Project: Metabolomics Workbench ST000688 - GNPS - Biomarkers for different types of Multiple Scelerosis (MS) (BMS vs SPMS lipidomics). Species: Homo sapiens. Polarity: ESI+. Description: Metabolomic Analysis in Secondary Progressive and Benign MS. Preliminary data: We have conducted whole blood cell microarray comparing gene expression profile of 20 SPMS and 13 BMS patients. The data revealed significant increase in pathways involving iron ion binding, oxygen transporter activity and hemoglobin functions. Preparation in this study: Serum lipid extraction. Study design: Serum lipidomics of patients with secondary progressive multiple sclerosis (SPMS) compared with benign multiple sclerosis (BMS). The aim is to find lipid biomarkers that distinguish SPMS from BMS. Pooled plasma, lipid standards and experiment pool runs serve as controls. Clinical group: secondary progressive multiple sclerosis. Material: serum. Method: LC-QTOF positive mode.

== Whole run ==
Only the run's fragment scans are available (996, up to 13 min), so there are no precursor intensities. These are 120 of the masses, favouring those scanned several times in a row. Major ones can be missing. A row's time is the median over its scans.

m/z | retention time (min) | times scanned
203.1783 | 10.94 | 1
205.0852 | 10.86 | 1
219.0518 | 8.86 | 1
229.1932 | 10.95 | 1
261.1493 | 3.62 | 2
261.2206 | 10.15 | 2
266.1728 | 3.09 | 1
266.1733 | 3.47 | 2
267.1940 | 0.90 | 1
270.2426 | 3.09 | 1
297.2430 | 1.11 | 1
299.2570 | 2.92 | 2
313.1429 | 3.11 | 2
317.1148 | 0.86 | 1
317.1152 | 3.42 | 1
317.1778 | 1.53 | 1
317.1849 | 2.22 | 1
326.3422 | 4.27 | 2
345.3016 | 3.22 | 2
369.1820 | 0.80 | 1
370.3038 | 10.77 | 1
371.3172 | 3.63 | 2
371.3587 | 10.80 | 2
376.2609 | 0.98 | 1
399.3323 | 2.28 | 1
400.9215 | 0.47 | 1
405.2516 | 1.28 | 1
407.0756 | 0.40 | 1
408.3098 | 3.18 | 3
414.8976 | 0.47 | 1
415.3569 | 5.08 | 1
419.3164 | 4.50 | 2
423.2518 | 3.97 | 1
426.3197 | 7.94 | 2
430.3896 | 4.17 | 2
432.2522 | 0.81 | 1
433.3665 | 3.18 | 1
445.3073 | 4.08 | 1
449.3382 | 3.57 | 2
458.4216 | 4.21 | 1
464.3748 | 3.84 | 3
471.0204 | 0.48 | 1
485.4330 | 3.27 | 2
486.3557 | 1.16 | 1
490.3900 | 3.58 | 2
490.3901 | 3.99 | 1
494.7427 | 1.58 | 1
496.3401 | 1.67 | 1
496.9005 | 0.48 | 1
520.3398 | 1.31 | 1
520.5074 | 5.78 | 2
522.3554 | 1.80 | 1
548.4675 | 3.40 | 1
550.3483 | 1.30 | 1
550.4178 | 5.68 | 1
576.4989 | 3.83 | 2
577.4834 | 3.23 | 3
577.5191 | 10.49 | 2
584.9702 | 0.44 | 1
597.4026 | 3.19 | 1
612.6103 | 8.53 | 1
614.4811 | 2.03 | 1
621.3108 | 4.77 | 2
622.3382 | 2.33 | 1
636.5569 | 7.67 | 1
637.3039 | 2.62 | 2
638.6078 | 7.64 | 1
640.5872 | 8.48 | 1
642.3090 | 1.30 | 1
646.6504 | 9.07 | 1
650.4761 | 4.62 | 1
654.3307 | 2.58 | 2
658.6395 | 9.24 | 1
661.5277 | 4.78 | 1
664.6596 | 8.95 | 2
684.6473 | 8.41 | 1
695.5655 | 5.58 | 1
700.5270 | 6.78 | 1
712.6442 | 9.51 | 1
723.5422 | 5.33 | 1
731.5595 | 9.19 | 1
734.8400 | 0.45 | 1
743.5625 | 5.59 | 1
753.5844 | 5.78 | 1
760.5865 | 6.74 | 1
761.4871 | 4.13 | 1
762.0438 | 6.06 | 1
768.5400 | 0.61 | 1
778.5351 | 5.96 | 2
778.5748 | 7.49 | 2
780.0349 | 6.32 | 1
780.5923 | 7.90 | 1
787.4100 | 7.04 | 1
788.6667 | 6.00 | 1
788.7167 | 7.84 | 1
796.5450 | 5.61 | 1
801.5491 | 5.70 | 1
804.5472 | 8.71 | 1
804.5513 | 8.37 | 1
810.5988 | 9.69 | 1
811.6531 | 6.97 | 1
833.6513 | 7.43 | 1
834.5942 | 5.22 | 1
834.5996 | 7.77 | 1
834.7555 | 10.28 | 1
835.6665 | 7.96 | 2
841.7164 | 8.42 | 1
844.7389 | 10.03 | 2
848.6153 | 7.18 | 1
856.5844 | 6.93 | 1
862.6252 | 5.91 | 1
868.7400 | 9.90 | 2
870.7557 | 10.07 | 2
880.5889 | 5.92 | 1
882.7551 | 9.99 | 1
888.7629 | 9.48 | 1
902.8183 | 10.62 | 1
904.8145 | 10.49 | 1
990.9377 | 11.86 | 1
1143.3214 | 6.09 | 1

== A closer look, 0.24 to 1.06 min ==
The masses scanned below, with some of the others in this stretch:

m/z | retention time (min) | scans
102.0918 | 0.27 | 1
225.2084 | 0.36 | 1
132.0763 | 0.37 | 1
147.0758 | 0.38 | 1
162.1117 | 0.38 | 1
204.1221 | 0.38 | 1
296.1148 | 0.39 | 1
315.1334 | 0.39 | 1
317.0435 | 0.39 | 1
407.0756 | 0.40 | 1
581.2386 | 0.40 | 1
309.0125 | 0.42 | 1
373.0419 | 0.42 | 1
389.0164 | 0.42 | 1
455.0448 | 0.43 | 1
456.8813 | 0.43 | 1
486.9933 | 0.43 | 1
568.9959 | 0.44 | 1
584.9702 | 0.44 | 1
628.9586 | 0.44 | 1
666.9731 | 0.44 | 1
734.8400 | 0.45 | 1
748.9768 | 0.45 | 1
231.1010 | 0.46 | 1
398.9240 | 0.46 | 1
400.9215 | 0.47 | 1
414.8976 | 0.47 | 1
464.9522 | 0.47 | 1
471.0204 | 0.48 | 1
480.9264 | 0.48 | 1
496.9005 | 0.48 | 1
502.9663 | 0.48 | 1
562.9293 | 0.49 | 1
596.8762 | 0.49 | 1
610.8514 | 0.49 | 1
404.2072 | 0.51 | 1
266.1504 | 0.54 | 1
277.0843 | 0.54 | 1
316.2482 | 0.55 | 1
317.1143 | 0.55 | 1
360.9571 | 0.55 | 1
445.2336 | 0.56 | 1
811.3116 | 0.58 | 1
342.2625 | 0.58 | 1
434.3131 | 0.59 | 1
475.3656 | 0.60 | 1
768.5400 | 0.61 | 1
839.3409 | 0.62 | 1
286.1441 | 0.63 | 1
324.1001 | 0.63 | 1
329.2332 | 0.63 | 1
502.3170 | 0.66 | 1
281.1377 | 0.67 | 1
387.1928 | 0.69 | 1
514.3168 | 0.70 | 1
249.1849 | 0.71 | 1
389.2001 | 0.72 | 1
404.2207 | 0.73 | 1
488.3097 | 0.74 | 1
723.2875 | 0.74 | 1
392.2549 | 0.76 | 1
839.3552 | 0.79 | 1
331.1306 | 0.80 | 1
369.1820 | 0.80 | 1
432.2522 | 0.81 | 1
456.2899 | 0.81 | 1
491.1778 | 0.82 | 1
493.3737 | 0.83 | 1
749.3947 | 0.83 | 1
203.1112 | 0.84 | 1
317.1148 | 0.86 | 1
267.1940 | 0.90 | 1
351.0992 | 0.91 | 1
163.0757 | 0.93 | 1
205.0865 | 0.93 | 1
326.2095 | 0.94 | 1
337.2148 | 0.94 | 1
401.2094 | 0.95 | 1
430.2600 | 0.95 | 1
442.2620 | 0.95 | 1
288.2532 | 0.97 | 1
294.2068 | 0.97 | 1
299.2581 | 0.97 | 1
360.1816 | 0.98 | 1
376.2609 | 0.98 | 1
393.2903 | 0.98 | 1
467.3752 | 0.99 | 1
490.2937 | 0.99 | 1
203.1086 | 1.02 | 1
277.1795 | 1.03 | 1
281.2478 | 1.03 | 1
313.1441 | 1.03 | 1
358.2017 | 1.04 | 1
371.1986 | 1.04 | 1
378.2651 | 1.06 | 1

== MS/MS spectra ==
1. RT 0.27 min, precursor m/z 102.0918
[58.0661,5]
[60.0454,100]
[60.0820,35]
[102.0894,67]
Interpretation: Neutral losses: C2H2O to 60.0820, C3H6 to 60.0454. No formula scored well. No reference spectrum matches.

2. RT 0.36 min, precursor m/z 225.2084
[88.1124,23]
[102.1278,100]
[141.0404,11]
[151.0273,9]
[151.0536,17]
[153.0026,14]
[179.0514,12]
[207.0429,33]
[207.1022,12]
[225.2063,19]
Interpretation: Best ion formula, uncertain: C12H25N4+. The call may need more than this one scan.
Ranked candidates for C12H24N4 [M+H]+: CC1CC2NC(C)NC3NC(C)CC(N1)C23 (0.08); 5,12-dimethyl-1,4,8,11-tetrazacyclotetradeca-4,11-diene, CC1=NCCNCCC(C)=NCCNCC1 (0.06); none of these (0.86)

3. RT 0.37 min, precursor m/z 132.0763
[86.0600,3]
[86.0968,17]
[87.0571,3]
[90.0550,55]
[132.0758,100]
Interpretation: [M+H]+ of C4H9N3O2, probably Creatine, CN(CC(=O)O)C(=N)N. Likely class: Carboxylic acids and derivatives.
Ranked candidates for C4H9N3O2 [M+H]+: Creatine, CN(CC(=O)O)C(=N)N (0.88); none of these (0.12)

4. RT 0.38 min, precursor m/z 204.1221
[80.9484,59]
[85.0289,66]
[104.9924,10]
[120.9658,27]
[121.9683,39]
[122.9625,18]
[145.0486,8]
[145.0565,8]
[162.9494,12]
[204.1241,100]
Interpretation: Neutral losses: C3H9N to 145.0486. Assigned ions: 145.0486 C6H9O4+, 85.0289 C4H5O2+. Composition C9H18NO4+; not identified further.

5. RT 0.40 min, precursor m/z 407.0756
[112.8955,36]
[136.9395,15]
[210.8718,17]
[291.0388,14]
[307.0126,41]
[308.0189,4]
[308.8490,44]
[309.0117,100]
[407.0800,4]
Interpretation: Reads as inorganic or metal-containing ion. A better scan would help confirm this.

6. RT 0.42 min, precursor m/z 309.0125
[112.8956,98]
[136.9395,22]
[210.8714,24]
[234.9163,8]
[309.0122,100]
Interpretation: Reads as inorganic or metal-containing ion.

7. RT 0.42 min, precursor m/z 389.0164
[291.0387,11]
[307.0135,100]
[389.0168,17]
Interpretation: Neutral losses: H3PO4 to 291.0387. Formula candidates: C12H16NaO9P2+ 0.28. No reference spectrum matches.

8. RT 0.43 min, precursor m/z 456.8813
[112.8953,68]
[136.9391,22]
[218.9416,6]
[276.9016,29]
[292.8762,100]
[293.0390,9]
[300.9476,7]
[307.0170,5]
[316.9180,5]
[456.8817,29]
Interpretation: Reads as inorganic or metal-containing ion.

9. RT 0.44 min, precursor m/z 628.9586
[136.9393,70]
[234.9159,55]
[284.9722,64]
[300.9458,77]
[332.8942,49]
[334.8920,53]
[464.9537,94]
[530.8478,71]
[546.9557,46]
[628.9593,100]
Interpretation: Reads as inorganic or metal-containing ion.

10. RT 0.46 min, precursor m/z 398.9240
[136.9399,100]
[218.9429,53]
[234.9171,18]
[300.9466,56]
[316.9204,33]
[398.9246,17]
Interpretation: Reads as inorganic or metal-containing ion.

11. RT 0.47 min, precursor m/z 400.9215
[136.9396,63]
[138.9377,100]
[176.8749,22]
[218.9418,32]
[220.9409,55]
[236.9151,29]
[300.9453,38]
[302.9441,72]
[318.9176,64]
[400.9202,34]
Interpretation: Reads as inorganic or metal-containing ion.

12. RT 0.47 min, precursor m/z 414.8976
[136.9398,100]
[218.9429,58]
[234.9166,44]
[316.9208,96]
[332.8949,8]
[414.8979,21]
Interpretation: Reads as inorganic or metal-containing ion.

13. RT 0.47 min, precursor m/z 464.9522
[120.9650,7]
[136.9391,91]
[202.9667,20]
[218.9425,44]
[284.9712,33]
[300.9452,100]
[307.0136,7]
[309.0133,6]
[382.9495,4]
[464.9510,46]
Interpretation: Reads as inorganic or metal-containing ion.

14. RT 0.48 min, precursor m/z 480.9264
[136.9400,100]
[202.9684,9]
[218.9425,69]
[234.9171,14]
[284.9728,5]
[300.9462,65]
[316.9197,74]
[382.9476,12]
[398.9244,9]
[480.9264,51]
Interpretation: Reads as inorganic or metal-containing ion.

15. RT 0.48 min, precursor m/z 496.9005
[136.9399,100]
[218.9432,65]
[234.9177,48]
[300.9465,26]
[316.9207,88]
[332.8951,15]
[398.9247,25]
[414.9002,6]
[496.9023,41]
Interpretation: Reads as inorganic or metal-containing ion.

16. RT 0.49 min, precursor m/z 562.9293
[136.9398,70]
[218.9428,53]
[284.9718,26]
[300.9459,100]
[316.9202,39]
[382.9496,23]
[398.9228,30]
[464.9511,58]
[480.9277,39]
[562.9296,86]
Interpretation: Reads as inorganic or metal-containing ion.

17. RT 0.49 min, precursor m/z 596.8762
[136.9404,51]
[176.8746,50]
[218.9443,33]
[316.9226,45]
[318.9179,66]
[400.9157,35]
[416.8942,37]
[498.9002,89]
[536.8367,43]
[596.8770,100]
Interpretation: Reads as inorganic or metal-containing ion.

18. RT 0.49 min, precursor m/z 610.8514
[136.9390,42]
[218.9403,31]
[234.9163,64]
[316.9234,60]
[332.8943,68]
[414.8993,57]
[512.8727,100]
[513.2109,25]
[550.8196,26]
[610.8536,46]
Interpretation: Reads as inorganic or metal-containing ion.

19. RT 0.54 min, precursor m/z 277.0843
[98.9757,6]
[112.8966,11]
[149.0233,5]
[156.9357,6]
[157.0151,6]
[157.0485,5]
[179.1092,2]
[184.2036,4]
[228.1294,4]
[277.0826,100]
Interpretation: Best ion formula, uncertain: C13H18KO4+. Another ion of the same compound would help confirm this.

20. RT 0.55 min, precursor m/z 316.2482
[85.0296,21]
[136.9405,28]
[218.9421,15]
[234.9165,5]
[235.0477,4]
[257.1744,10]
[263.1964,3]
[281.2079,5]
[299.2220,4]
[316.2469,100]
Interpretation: Neutral losses: NH3 to 299.2220, C3H9N to 257.1744. Composition C17H34NO4+; not identified further. A better scan would help confirm this.

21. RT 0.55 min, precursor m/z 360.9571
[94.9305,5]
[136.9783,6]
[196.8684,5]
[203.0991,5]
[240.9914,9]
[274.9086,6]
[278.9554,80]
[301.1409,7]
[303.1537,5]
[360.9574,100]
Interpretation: Reads as inorganic or metal-containing ion.

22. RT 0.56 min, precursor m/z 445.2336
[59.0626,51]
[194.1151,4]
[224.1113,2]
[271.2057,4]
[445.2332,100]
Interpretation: Best ion formula, uncertain: C24H33N2O6+. Another ion of the same compound would help confirm this.

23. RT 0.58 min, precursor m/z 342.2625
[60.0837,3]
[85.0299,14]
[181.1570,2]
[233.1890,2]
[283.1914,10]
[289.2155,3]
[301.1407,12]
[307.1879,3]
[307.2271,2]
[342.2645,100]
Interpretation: Best ion formula, uncertain: C19H36NO4+.

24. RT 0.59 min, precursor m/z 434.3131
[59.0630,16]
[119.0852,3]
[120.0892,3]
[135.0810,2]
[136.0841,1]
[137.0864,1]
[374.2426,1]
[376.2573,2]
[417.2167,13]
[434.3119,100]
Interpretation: Low-mass fragments fit 135.0810 C9H11O+, 119.0852 C9H11+. No formula scored well. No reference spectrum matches.

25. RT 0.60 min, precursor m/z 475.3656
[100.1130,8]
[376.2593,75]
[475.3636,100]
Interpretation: Formula candidates: C27H47N4O3+ 0.15. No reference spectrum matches.

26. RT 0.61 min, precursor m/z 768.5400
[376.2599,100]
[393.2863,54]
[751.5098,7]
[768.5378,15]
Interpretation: Ion C42H70N7O6+, likely [2M+NH4]+ of C21H33N3O3; structure open. Another ion of the same compound would help confirm this.

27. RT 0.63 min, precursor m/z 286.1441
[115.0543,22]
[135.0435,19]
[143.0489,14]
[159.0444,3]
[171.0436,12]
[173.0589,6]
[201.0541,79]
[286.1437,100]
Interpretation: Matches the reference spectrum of Piperine. Formula C17H19NO3, ion [M+H]+, structure O=C(C=CC=Cc1ccc2c(c1)OCO2)N1CCCCC1. Isomers are not excluded. (Alkaloids and derivatives)

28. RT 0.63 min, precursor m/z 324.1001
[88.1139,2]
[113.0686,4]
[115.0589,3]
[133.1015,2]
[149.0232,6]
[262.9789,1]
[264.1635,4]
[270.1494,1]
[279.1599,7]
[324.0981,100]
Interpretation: Appears at about the same time as scan 27, and the two masses fit one molecule, C17H19NO3, as [M+H]+ there and [M+K]+ here. So this ion is probably C17H19KNO3+.

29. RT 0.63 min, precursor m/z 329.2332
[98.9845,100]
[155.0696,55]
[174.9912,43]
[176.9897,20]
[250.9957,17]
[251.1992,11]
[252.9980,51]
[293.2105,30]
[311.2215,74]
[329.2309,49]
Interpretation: Neutral losses: H2O to 311.2215, 2 H2O to 293.2105. No formula scored well. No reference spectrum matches.

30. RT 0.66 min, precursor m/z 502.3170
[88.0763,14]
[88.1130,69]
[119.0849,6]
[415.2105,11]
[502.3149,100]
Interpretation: Low-mass fragments fit 119.0849 C9H11+, 88.0763 C4H10NO+. No formula scored well. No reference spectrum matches.

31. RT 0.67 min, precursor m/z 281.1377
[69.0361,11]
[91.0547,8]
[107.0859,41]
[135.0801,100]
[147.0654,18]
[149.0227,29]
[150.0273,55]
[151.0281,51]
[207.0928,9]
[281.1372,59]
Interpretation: Neutral losses: C6H10O4 to 135.0801. Composition C15H21O5+; not identified further. A better scan would help confirm this.

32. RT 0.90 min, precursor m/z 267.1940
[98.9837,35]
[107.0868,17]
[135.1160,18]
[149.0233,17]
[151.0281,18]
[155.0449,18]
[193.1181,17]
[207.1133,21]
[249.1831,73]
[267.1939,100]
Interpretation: Neutral losses: H2O to 249.1831. Low-mass fragments fit 135.1160 C10H15+. No formula scored well. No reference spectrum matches.

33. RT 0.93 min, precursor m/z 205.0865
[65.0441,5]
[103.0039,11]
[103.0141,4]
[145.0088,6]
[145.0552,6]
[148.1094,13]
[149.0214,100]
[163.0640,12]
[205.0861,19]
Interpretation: Best ion formula, uncertain: C12H13O3+. Possibly formed in the source. Much of the strong signal is not assigned to this ion.

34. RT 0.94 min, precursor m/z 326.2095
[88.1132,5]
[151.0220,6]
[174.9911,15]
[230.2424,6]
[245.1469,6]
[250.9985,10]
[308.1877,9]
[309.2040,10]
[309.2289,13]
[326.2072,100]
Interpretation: Composition C16H33KNO3+; not identified further. Another ion of the same compound would help confirm this.

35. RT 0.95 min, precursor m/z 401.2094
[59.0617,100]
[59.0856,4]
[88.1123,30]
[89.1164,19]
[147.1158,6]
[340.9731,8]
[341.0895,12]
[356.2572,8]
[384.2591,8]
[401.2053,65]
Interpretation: Low-mass fragments fit 147.1158 C11H15+, 88.1123 C5H14N+. No formula scored well. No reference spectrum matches.

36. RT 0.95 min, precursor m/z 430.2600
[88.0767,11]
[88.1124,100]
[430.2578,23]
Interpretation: Low-mass fragments fit 88.1124 C5H14N+. Formula candidates: C25H36NO5+ 0.62. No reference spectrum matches.

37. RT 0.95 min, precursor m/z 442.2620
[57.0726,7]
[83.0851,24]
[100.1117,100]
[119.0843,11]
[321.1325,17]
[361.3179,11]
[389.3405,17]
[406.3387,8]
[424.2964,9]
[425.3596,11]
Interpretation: Low-mass fragments fit 100.1117 C6H14N+, 83.0851 C6H11+. No formula scored well. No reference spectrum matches.

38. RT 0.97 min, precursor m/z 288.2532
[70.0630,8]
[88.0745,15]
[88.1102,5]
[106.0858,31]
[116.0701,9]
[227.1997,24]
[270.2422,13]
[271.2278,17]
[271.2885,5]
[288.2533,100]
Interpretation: Neutral losses: H2O to 270.2422. [M+H]+ of C16H33NO3; a weak lead is Lauryl diethanolamide, CCCCCCCCCCCC(=O)N(CCO)CCO or something close to it. Likely class: Fatty Acyls.

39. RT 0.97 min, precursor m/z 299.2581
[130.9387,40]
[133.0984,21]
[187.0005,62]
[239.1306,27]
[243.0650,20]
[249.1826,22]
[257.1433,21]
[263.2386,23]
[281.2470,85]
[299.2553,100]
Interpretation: Neutral losses: H2O to 281.2470. No formula scored well. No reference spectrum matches.

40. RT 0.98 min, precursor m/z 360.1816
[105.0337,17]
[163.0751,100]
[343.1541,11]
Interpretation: Neutral losses: NH3 to 343.1541. Assigned ions: 343.1541 C20H23O5+, 163.0751 C10H11O2+, 105.0337 C7H5O+. [M+NH4]+ of C20H22O5; a weak lead is Di(propylene glycol) dibenzoate, CC(COCC(C)OC(=O)c1ccccc1)OC(=O)c1ccccc1 or something close to it.
Ranked candidates for C20H22O5 [M+NH4]+: Di(propylene glycol) dibenzoate, CC(COCC(C)OC(=O)c1ccccc1)OC(=O)c1ccccc1 (0.29); 2-(2-benzoyloxypropoxy)propyl benzoate, CC(COC(=O)c1ccccc1)OCC(C)OC(=O)c1ccccc1 (0.10); 2-(1-benzoyloxypropan-2-yloxy)propyl benzoate, CC(COC(=O)c1ccccc1)OC(C)COC(=O)c1ccccc1 (0.08); 3-(3-benzoyloxypropoxy)propyl benzoate, O=C(OCCCOCCCOC(=O)c1ccccc1)c1ccccc1 (0.07); none of these (0.46)

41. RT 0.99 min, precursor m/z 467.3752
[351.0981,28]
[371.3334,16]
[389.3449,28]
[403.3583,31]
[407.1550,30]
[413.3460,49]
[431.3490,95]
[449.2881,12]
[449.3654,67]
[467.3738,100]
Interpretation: Neutral losses: H2O to 449.3654, CH2O2 + H2O to 403.3583. Composition C28H51O5+; not identified further. A better scan would help confirm this.

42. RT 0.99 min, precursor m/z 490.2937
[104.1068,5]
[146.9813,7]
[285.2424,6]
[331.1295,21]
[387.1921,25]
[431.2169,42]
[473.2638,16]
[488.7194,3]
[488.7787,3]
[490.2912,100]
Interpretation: Low-mass fragments fit 104.1068 C5H14NO+. Formula candidates: C22H46NNaO7P+ 0.22. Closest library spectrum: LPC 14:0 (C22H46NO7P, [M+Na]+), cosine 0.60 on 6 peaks; too weak to name it.

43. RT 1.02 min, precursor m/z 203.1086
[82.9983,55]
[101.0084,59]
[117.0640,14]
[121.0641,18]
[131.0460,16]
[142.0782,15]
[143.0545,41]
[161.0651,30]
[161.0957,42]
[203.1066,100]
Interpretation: No formula scored well. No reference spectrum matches.

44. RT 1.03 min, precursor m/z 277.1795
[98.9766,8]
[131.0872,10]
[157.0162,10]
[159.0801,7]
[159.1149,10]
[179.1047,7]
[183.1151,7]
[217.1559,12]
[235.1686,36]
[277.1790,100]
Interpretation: Neutral losses: C2H2O to 235.1686. Composition C17H25O3+; not identified further.

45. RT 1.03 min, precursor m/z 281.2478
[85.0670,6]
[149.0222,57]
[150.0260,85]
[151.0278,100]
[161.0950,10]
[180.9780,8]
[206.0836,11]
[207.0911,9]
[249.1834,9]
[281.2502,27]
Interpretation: Best ion formula, uncertain: C18H33O2+. Another ion of the same compound would help confirm this. Much of the strong signal is not assigned to this ion.

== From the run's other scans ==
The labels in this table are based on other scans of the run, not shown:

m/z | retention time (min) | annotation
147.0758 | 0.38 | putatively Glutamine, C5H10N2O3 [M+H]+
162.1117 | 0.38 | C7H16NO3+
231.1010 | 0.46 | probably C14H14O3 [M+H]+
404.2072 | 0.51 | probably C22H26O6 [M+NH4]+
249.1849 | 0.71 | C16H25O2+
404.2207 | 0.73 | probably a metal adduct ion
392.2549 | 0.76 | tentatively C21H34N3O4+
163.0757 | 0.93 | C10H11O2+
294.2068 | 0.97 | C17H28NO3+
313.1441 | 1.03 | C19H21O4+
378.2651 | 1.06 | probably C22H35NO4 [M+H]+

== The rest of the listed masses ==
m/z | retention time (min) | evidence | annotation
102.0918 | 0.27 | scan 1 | unknown
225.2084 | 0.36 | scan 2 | tentatively C12H25N4+
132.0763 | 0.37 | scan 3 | likely Creatine, C4H9N3O2 [M+H]+
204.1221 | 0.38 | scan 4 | probably C9H18NO4+
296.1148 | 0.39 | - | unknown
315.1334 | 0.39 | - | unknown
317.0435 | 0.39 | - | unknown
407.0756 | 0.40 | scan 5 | probably an inorganic or metal-containing ion
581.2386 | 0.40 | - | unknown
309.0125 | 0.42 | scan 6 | probably an inorganic or metal-containing ion
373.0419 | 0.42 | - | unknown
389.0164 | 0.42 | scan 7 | unknown
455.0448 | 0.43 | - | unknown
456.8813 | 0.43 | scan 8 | probably an inorganic or metal-containing ion
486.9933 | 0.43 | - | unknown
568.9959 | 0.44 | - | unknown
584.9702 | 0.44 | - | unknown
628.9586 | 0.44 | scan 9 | probably an inorganic or metal-containing ion
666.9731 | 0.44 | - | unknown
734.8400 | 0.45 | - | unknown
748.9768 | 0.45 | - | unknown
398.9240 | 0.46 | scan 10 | probably an inorganic or metal-containing ion
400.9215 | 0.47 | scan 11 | probably an inorganic or metal-containing ion
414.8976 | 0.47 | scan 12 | probably an inorganic or metal-containing ion
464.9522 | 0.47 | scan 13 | probably an inorganic or metal-containing ion
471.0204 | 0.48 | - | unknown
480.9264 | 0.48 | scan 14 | probably an inorganic or metal-containing ion
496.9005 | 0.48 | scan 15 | probably an inorganic or metal-containing ion
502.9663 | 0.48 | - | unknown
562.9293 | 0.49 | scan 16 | probably an inorganic or metal-containing ion
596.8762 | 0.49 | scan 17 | probably an inorganic or metal-containing ion
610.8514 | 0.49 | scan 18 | probably an inorganic or metal-containing ion
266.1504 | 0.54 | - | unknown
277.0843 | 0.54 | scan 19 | tentatively C13H18KO4+
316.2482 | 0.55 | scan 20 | probably C17H34NO4+
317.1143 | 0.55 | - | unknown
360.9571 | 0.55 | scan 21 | probably an inorganic or metal-containing ion
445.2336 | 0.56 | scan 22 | tentatively C24H33N2O6+
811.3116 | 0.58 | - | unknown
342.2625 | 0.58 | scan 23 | tentatively C19H36NO4+
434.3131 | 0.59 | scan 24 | unknown
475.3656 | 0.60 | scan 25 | unknown
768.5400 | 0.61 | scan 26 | probably C21H33N3O3 [2M+NH4]+
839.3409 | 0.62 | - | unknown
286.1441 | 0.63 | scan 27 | putatively Piperine, C17H19NO3 [M+H]+
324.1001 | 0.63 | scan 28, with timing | probably [M+K]+ of the molecule that gives 286.1441 (putatively Piperine)
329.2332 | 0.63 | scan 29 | unknown
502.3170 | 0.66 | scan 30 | unknown
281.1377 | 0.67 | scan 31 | probably C15H21O5+
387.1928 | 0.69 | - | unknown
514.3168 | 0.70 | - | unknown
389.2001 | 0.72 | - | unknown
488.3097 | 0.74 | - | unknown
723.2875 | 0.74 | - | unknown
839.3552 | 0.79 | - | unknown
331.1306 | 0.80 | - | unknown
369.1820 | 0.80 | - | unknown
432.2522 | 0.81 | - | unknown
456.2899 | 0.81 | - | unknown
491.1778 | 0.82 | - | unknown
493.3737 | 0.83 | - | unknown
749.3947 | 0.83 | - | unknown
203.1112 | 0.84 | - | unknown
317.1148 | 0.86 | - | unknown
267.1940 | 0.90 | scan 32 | unknown
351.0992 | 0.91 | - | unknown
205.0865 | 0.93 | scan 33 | tentatively C12H13O3+ (the spectrum may be mixed)
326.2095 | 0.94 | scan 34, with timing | probably [M+K]+ of the molecule that gives 288.2532 (tentatively Lauryl diethanolamide or an isomer), usually a lab contaminant
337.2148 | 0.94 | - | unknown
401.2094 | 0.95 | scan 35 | unknown
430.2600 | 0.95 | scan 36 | unknown
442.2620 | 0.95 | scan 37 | unknown
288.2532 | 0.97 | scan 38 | tentatively Lauryl diethanolamide or an isomer, C16H33NO3 [M+H]+, usually a lab contaminant
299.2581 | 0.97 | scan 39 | unknown
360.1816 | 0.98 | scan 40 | tentatively Di(propylene glycol) dibenzoate or an isomer, C20H22O5 [M+NH4]+, usually a lab contaminant
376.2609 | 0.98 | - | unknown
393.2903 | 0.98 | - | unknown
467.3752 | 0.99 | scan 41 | probably C28H51O5+
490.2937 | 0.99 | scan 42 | unknown
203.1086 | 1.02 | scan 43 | unknown
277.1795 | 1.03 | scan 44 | probably C17H25O3+
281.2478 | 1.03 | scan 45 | tentatively C18H33O2+ (the spectrum may be mixed)
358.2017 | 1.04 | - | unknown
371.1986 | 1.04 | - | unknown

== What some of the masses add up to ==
- At 0.63 min, 2 masses probably come from one molecule, putatively Piperine (C17H19NO3): 286.1441 [M+H]+ and 324.1001 [M+K]+.
- At 0.97 min, 2 masses probably come from one molecule, tentatively Lauryl diethanolamide or an isomer (C16H33NO3), usually a lab contaminant: 288.2532 [M+H]+ and 326.2095 [M+K]+.